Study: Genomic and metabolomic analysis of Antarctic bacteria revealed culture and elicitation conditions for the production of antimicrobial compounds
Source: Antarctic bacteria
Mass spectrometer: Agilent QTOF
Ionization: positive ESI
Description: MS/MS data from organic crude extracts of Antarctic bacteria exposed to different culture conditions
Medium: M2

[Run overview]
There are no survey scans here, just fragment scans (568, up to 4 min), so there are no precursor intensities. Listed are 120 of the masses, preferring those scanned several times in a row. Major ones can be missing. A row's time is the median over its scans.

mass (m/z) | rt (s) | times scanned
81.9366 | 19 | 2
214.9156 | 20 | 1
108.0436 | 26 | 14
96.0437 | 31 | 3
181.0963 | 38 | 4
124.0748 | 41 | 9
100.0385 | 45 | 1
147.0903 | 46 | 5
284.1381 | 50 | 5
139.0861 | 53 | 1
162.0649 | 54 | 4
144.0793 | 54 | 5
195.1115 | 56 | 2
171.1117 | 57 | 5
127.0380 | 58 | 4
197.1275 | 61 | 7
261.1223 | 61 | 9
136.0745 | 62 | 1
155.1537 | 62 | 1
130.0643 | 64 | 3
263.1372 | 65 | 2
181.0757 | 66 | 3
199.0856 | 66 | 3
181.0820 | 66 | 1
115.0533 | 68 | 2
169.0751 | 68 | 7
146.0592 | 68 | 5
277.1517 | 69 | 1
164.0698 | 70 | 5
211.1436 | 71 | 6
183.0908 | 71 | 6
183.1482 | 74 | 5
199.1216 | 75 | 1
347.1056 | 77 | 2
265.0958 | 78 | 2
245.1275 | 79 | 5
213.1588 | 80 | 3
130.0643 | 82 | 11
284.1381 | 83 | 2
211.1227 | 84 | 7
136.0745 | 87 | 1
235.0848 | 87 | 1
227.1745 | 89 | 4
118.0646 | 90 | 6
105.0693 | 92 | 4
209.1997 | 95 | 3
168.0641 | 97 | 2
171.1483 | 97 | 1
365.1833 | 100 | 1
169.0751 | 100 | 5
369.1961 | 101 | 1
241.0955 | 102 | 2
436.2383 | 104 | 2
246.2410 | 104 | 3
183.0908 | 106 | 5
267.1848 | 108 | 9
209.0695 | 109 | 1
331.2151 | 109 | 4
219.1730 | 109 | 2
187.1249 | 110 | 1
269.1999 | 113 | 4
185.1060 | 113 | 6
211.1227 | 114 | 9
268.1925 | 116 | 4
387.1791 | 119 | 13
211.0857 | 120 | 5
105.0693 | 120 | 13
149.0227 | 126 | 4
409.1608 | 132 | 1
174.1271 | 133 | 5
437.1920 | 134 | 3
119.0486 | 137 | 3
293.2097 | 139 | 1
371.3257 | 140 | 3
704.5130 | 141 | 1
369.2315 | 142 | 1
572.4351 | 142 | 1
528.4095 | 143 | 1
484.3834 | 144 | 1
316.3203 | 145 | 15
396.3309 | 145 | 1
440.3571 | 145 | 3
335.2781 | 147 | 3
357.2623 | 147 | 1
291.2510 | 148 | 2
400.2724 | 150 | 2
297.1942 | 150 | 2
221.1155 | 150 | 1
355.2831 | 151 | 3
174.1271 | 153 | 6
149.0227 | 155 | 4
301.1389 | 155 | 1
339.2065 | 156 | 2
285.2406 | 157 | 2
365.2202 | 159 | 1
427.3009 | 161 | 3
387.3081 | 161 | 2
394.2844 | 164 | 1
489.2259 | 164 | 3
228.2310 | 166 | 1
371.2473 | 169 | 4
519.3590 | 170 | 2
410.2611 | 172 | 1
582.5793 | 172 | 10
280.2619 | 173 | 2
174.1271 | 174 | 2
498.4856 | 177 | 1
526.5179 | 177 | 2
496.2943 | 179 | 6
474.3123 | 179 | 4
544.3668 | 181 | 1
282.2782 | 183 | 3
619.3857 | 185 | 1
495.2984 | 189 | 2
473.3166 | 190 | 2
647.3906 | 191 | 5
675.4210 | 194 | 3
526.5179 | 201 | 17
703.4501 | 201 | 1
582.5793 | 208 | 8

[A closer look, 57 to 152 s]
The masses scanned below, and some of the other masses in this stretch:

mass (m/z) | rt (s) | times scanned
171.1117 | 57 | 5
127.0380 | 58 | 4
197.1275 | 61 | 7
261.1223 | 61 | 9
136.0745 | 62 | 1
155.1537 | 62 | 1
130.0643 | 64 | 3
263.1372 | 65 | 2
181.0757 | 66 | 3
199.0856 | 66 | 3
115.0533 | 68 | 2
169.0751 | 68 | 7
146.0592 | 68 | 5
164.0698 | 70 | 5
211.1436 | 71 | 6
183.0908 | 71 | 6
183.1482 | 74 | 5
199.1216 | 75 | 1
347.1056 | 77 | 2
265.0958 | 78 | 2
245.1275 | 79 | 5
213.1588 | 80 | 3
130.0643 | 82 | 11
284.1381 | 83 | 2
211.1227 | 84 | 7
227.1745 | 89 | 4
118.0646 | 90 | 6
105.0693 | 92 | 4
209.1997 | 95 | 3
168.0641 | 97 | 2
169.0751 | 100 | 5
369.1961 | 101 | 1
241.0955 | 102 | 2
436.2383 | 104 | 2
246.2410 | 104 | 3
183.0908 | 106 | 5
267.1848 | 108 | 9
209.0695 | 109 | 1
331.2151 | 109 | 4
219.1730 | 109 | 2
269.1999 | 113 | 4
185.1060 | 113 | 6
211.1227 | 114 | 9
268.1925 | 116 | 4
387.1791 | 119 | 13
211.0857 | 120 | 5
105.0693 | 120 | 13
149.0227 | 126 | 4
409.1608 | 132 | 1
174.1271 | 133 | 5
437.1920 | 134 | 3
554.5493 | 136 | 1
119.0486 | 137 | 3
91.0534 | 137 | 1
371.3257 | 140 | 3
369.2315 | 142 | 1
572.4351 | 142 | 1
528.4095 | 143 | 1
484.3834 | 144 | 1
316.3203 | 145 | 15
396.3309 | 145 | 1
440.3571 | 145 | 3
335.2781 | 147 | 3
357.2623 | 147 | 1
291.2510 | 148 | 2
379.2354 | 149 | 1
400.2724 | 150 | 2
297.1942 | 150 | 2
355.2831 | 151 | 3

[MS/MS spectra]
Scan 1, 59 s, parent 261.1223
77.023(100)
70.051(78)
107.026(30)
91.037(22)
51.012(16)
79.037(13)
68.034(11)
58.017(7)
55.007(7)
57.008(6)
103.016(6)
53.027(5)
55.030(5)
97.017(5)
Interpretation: [M+H]+ of C14H16N2O3; probably cyclo(tyrosyl-prolyl), O=C1NC(Cc2ccc(O)cc2)C(=O)N2CCCC12 or a near isomer. Likely class: Carboxylic acids and derivatives. A better scan would help confirm this.
Assigned peaks:
55.030 = C2H3N2+
77.023 = C2H5O3+
79.037 = C2H7O3+
91.037 = C3H7O3+

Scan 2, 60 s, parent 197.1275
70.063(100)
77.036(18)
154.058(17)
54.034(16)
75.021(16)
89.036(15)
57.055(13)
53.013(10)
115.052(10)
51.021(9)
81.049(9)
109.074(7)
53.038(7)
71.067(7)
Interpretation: Likely formula C10H16N2O2 ([M+H]+, ion C10H17N2O2+).
Assigned peaks:
53.013 = C2HN2+
53.038 = C4H5+
54.034 = C3H4N+
70.063 = C4H8N+
115.052 = C9H7+

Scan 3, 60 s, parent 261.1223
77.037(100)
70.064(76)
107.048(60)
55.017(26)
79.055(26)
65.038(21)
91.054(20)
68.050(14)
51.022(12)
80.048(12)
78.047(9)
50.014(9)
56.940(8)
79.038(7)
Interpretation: [M+H]+ of C14H16N2O3; probably cyclo(tyrosyl-prolyl), O=C1NC(Cc2ccc(O)cc2)C(=O)N2CCCC12 or a near isomer. Likely class: Carboxylic acids and derivatives.
Assigned peaks:
51.022 = C4H3+
55.017 = C3H3O+
65.038 = C5H5+
68.050 = C4H6N+
70.064 = C4H8N+
77.037 = C6H5+
79.038 = C2H7O3+
79.055 = C6H7+
80.048 = C5H6N+
91.054 = C7H7+
107.048 = C7H7O+

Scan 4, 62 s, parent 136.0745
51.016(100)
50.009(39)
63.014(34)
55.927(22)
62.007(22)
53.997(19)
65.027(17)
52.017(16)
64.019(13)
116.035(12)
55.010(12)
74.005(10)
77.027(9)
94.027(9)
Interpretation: Best ion formula, uncertain: C8H10NO+. Much of the strong signal is not assigned to this ion.

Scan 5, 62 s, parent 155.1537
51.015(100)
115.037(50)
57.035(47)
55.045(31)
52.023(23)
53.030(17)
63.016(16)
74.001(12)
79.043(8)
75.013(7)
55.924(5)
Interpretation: Best ion formula, uncertain: C9H19N2+. A better scan would help confirm this. Much of the strong signal is not assigned to this ion.

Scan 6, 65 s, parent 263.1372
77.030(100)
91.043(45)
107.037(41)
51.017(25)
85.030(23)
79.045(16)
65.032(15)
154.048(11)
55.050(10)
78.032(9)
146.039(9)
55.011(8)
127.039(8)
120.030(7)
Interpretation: Composition C14H19N2O3+; not identified further. A better scan would help confirm this. Much of the strong signal is not assigned to this ion.

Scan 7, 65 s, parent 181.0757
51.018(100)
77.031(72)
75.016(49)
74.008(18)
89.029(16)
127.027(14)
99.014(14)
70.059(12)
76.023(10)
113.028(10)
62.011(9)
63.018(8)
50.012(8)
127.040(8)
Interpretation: Composition C12H9N2+; not identified further. A better scan would help confirm this. Much of the strong signal is not assigned to this ion.

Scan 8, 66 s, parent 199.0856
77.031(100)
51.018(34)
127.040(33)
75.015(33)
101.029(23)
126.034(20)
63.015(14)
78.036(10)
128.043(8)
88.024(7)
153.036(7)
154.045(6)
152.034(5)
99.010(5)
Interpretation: Composition C12H11N2O+; not identified further. A better scan would help confirm this. Much of the strong signal is not assigned to this ion.

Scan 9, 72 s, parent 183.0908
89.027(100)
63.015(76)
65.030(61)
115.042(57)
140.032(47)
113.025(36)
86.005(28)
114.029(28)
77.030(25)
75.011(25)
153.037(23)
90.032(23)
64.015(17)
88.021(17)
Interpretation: Composition C12H11N2+; not identified further. A better scan would help confirm this. Much of the strong signal is not assigned to this ion.

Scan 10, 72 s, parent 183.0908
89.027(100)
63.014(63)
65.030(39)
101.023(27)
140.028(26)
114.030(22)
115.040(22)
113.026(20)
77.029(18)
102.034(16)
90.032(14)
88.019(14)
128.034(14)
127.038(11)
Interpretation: Best ion formula, uncertain: C12H11N2+. A better scan would help confirm this. Much of the strong signal is not assigned to this ion.

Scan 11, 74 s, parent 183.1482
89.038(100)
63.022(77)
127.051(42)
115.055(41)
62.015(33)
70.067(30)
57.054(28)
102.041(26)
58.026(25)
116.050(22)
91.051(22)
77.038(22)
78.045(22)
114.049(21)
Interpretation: Likely formula C10H18N2O ([M+H]+, ion C10H19N2O+). A better scan would help confirm this.
Assigned peaks:
63.022 = C5H3+
77.038 = C6H5+
89.038 = C7H5+

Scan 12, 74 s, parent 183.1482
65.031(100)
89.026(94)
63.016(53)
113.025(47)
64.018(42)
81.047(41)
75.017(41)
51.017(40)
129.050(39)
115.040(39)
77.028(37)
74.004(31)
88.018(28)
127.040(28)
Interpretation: Best ion formula, uncertain: C10H19N2O+. A better scan would help confirm this. Much of the strong signal is not assigned to this ion.

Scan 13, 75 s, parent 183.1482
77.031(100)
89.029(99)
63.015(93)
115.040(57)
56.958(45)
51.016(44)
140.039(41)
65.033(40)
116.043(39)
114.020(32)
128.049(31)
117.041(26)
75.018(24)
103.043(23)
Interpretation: Best ion formula, uncertain: C10H19N2O+. A better scan would help confirm this. Much of the strong signal is not assigned to this ion.

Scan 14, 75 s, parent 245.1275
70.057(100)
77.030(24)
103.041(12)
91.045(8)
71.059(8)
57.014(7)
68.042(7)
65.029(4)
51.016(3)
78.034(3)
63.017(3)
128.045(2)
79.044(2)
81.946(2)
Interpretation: Best ion formula, uncertain: C14H17N2O2+. A better scan would help confirm this. Much of the strong signal is not assigned to this ion.

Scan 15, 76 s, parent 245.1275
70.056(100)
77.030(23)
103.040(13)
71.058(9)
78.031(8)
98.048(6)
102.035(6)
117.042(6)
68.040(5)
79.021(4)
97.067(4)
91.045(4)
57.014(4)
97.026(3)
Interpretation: Best ion formula, uncertain: C14H17N2O2+. A better scan would help confirm this. Much of the strong signal is not assigned to this ion.

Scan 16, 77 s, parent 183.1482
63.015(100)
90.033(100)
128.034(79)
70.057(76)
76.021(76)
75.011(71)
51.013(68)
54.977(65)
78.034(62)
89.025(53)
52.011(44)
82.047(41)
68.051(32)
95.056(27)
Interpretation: Best ion formula, uncertain: C10H19N2O+. A better scan would help confirm this. Much of the strong signal is not assigned to this ion.

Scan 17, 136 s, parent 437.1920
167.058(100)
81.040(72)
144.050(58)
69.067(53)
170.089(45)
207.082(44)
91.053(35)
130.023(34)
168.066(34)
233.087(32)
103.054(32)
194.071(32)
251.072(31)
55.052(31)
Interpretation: Best ion formula, uncertain: C24H30NaO6+. A better scan would help confirm this. Much of the strong signal is not assigned to this ion.

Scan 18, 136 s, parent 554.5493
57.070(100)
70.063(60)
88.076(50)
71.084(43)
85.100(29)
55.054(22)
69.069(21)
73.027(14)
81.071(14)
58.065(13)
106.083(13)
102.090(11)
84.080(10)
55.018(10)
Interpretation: Best ion formula, uncertain: C35H72NO3+.
Assigned peaks:
55.018 = C3H3O+
55.054 = C4H7+
57.070 = C4H9+
69.069 = C5H9+
71.084 = C5H11+
73.027 = C3H5O2+
85.100 = C6H13+

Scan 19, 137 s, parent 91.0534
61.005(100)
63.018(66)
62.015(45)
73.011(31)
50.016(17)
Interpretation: Best ion formula, uncertain: C7H7+. A better scan would help confirm this. Much of the strong signal is not assigned to this ion.

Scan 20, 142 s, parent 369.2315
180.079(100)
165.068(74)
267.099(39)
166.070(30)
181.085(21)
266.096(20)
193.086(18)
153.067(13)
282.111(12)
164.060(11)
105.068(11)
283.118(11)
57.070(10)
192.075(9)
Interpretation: Low-mass fragments fit 57.070 C4H9+.

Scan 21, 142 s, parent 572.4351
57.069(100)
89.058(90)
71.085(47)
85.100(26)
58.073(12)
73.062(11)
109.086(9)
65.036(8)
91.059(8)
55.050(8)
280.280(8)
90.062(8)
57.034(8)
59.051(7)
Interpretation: Tentatively CCCCCCCCCCOCCOCCOCCOCCOCCOCCOCCOCCOCCO or a related isomer (C28H58O10, [M+NH4]+). Likely class: Organooxygen compounds.
Assigned peaks:
57.034 = C3H5O+
57.069 = C4H9+
71.085 = C5H11+
85.100 = C6H13+
89.058 = C4H9O2+

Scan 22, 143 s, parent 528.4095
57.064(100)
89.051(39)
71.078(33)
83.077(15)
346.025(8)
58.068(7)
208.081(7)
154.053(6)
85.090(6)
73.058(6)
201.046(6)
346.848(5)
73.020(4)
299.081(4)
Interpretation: Best ion formula, uncertain: C26H58NO9+. A better scan would help confirm this. Much of the strong signal is not assigned to this ion.

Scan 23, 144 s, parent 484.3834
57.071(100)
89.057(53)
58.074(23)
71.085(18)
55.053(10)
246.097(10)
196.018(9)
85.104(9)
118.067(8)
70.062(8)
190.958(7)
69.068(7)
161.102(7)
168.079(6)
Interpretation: Tentatively CCCCCCCCCCOCCOCCOCCOCCOCCOCCOCCO or a related isomer (C24H50O8, [M+NH4]+). Likely class: Organooxygen compounds. A better scan would help confirm this.
Assigned peaks:
55.053 = C4H7+
57.071 = C4H9+
71.085 = C5H11+

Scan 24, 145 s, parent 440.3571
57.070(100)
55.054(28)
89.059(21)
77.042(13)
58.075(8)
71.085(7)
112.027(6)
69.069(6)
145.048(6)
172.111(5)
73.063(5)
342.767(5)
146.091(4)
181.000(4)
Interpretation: Likely formula C22H46O7 ([M+NH4]+, ion C22H50NO7+). Likely class: Organooxygen compounds.
Assigned peaks:
55.054 = C4H7+
57.070 = C4H9+
69.069 = C5H9+
71.085 = C5H11+
89.059 = C4H9O2+
145.048 = C6H9O4+
172.111 = C12H14N+
Chance of each structure for C22H46O7 [M+NH4]+:
CCCCCCCCCCOCCOCCOCCOCCOCCOCCO (0.50)
something else (0.50)

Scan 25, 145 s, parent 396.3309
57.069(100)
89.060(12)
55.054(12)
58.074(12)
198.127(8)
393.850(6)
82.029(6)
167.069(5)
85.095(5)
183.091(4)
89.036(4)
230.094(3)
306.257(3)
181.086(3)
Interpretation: Likely formula C20H42O6 ([M+NH4]+, ion C20H46NO6+). Likely class: Organooxygen compounds.
Assigned peaks:
55.054 = C4H7+
57.069 = C4H9+
89.060 = C4H9O2+
Chance of each structure for C20H42O6 [M+NH4]+:
2-[2-[2-[2-(2-decoxyethoxy)ethoxy]ethoxy]ethoxy]ethanol, CCCCCCCCCCOCCOCCOCCOCCOCCO (0.10)
something else (0.90)

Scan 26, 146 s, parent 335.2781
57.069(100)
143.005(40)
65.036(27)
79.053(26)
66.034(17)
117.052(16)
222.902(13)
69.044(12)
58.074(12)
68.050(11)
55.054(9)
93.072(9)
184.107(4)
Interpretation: Composition C18H39O5+; not identified further. A better scan would help confirm this. Much of the strong signal is not assigned to this ion.

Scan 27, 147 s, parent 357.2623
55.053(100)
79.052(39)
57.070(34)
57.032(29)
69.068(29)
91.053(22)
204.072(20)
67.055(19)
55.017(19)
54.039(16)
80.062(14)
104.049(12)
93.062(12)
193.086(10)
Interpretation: Best ion formula, uncertain: C20H37O5+.
Assigned peaks:
55.017 = C3H3O+
55.053 = C4H7+
57.032 = C3H5O+
57.070 = C4H9+
67.055 = C5H7+
79.052 = C6H7+
91.053 = C7H7+
193.086 = C11H13O3+

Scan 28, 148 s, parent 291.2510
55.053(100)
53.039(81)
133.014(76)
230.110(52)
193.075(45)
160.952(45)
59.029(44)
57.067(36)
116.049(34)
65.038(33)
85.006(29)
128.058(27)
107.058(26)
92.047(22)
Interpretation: Best ion formula, uncertain: C16H35O4+. A better scan would help confirm this. Much of the strong signal is not assigned to this ion.

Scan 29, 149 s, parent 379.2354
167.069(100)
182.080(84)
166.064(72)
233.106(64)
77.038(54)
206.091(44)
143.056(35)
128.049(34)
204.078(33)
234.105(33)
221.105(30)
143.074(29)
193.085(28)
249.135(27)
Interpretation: Low-mass fragments fit 128.049 C9H6N+.

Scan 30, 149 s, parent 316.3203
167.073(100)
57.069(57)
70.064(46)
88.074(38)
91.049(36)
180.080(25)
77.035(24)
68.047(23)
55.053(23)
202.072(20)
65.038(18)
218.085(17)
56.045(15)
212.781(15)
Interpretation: Likely formula C19H41NO2 ([M+H]+, ion C19H42NO2+).

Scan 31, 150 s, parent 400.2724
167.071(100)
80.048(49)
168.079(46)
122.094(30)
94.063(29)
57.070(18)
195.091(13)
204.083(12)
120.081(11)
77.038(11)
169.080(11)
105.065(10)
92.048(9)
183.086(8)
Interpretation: Low-mass fragments fit 57.070 C4H9+.

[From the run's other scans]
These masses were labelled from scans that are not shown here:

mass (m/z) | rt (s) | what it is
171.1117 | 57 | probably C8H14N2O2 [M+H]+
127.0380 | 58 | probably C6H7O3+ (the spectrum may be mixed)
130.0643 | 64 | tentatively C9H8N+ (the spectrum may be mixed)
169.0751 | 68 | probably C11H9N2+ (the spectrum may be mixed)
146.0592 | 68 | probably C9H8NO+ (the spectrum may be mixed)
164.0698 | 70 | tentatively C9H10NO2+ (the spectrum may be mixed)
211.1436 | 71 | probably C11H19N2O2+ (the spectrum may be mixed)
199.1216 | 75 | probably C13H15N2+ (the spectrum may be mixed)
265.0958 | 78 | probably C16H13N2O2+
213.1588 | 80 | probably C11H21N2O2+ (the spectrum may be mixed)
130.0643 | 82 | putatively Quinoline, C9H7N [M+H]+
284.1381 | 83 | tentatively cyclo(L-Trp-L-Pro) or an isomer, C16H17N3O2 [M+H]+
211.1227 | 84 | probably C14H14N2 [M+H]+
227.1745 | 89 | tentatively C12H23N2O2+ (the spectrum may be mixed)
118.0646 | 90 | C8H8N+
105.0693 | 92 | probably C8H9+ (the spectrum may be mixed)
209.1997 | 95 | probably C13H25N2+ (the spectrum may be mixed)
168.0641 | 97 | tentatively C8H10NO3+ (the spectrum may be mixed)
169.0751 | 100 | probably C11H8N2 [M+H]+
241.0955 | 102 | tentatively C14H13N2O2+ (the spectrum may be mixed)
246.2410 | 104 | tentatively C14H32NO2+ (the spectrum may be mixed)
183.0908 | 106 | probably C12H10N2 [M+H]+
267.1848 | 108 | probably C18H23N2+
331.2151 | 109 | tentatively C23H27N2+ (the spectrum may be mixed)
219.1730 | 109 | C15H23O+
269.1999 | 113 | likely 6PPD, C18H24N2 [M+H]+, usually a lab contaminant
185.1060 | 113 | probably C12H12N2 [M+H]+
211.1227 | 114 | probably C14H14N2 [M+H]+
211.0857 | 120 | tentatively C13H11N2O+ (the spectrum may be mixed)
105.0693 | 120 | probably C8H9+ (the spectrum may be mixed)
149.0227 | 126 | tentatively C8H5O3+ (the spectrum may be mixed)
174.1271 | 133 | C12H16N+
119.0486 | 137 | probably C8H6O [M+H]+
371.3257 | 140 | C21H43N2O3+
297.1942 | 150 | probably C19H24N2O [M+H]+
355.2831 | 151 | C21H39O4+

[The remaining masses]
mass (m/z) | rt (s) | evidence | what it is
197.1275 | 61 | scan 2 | probably C10H16N2O2 [M+H]+
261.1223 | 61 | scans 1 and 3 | likely cyclo(tyrosyl-prolyl) or an isomer, C14H16N2O3 [M+H]+
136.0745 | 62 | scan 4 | tentatively C8H10NO+ (the spectrum may be mixed)
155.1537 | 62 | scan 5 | tentatively C9H19N2+ (the spectrum may be mixed)
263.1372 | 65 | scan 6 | probably C14H19N2O3+ (the spectrum may be mixed)
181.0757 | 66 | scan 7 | probably C12H9N2+ (the spectrum may be mixed)
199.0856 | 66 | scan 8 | probably C12H11N2O+ (the spectrum may be mixed)
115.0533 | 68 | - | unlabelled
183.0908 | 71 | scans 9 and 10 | probably C12H11N2+ (the spectrum may be mixed)
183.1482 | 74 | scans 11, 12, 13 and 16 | probably C10H18N2O [M+H]+
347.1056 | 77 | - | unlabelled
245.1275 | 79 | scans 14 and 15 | tentatively C14H17N2O2+ (the spectrum may be mixed)
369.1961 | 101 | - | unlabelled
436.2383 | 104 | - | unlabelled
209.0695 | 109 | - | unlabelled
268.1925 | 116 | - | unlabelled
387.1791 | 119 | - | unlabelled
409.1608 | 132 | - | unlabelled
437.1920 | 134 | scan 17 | tentatively C24H30NaO6+ (the spectrum may be mixed)
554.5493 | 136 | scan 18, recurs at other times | tentatively C35H72NO3+ (perhaps background, or a peak's tail)
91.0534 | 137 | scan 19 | tentatively C7H7+ (the spectrum may be mixed)
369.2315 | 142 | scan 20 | unlabelled
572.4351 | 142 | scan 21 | tentatively CCCCCCCCCCOCCOCCOCCOCCOCCOCCOCCOCCOCCO or an isomer, C28H58O10 [M+NH4]+, usually a lab contaminant
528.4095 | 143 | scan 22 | tentatively C26H58NO9+ (the spectrum may be mixed), in a PEG-type series, so probably a contaminant
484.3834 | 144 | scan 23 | tentatively CCCCCCCCCCOCCOCCOCCOCCOCCOCCOCCO or an isomer, C24H50O8 [M+NH4]+, usually a lab contaminant
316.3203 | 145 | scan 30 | probably C19H41NO2 [M+H]+
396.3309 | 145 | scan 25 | probably C20H42O6 [M+NH4]+, in a PEG-type series, so probably a contaminant
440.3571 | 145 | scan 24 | probably C22H46O7 [M+NH4]+, in a PEG-type series, so probably a contaminant
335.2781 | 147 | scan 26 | probably C18H39O5+ (the spectrum may be mixed)
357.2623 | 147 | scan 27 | tentatively C20H37O5+
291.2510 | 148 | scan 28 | tentatively C16H35O4+ (the spectrum may be mixed)
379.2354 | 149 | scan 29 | unlabelled
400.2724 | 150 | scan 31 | unlabelled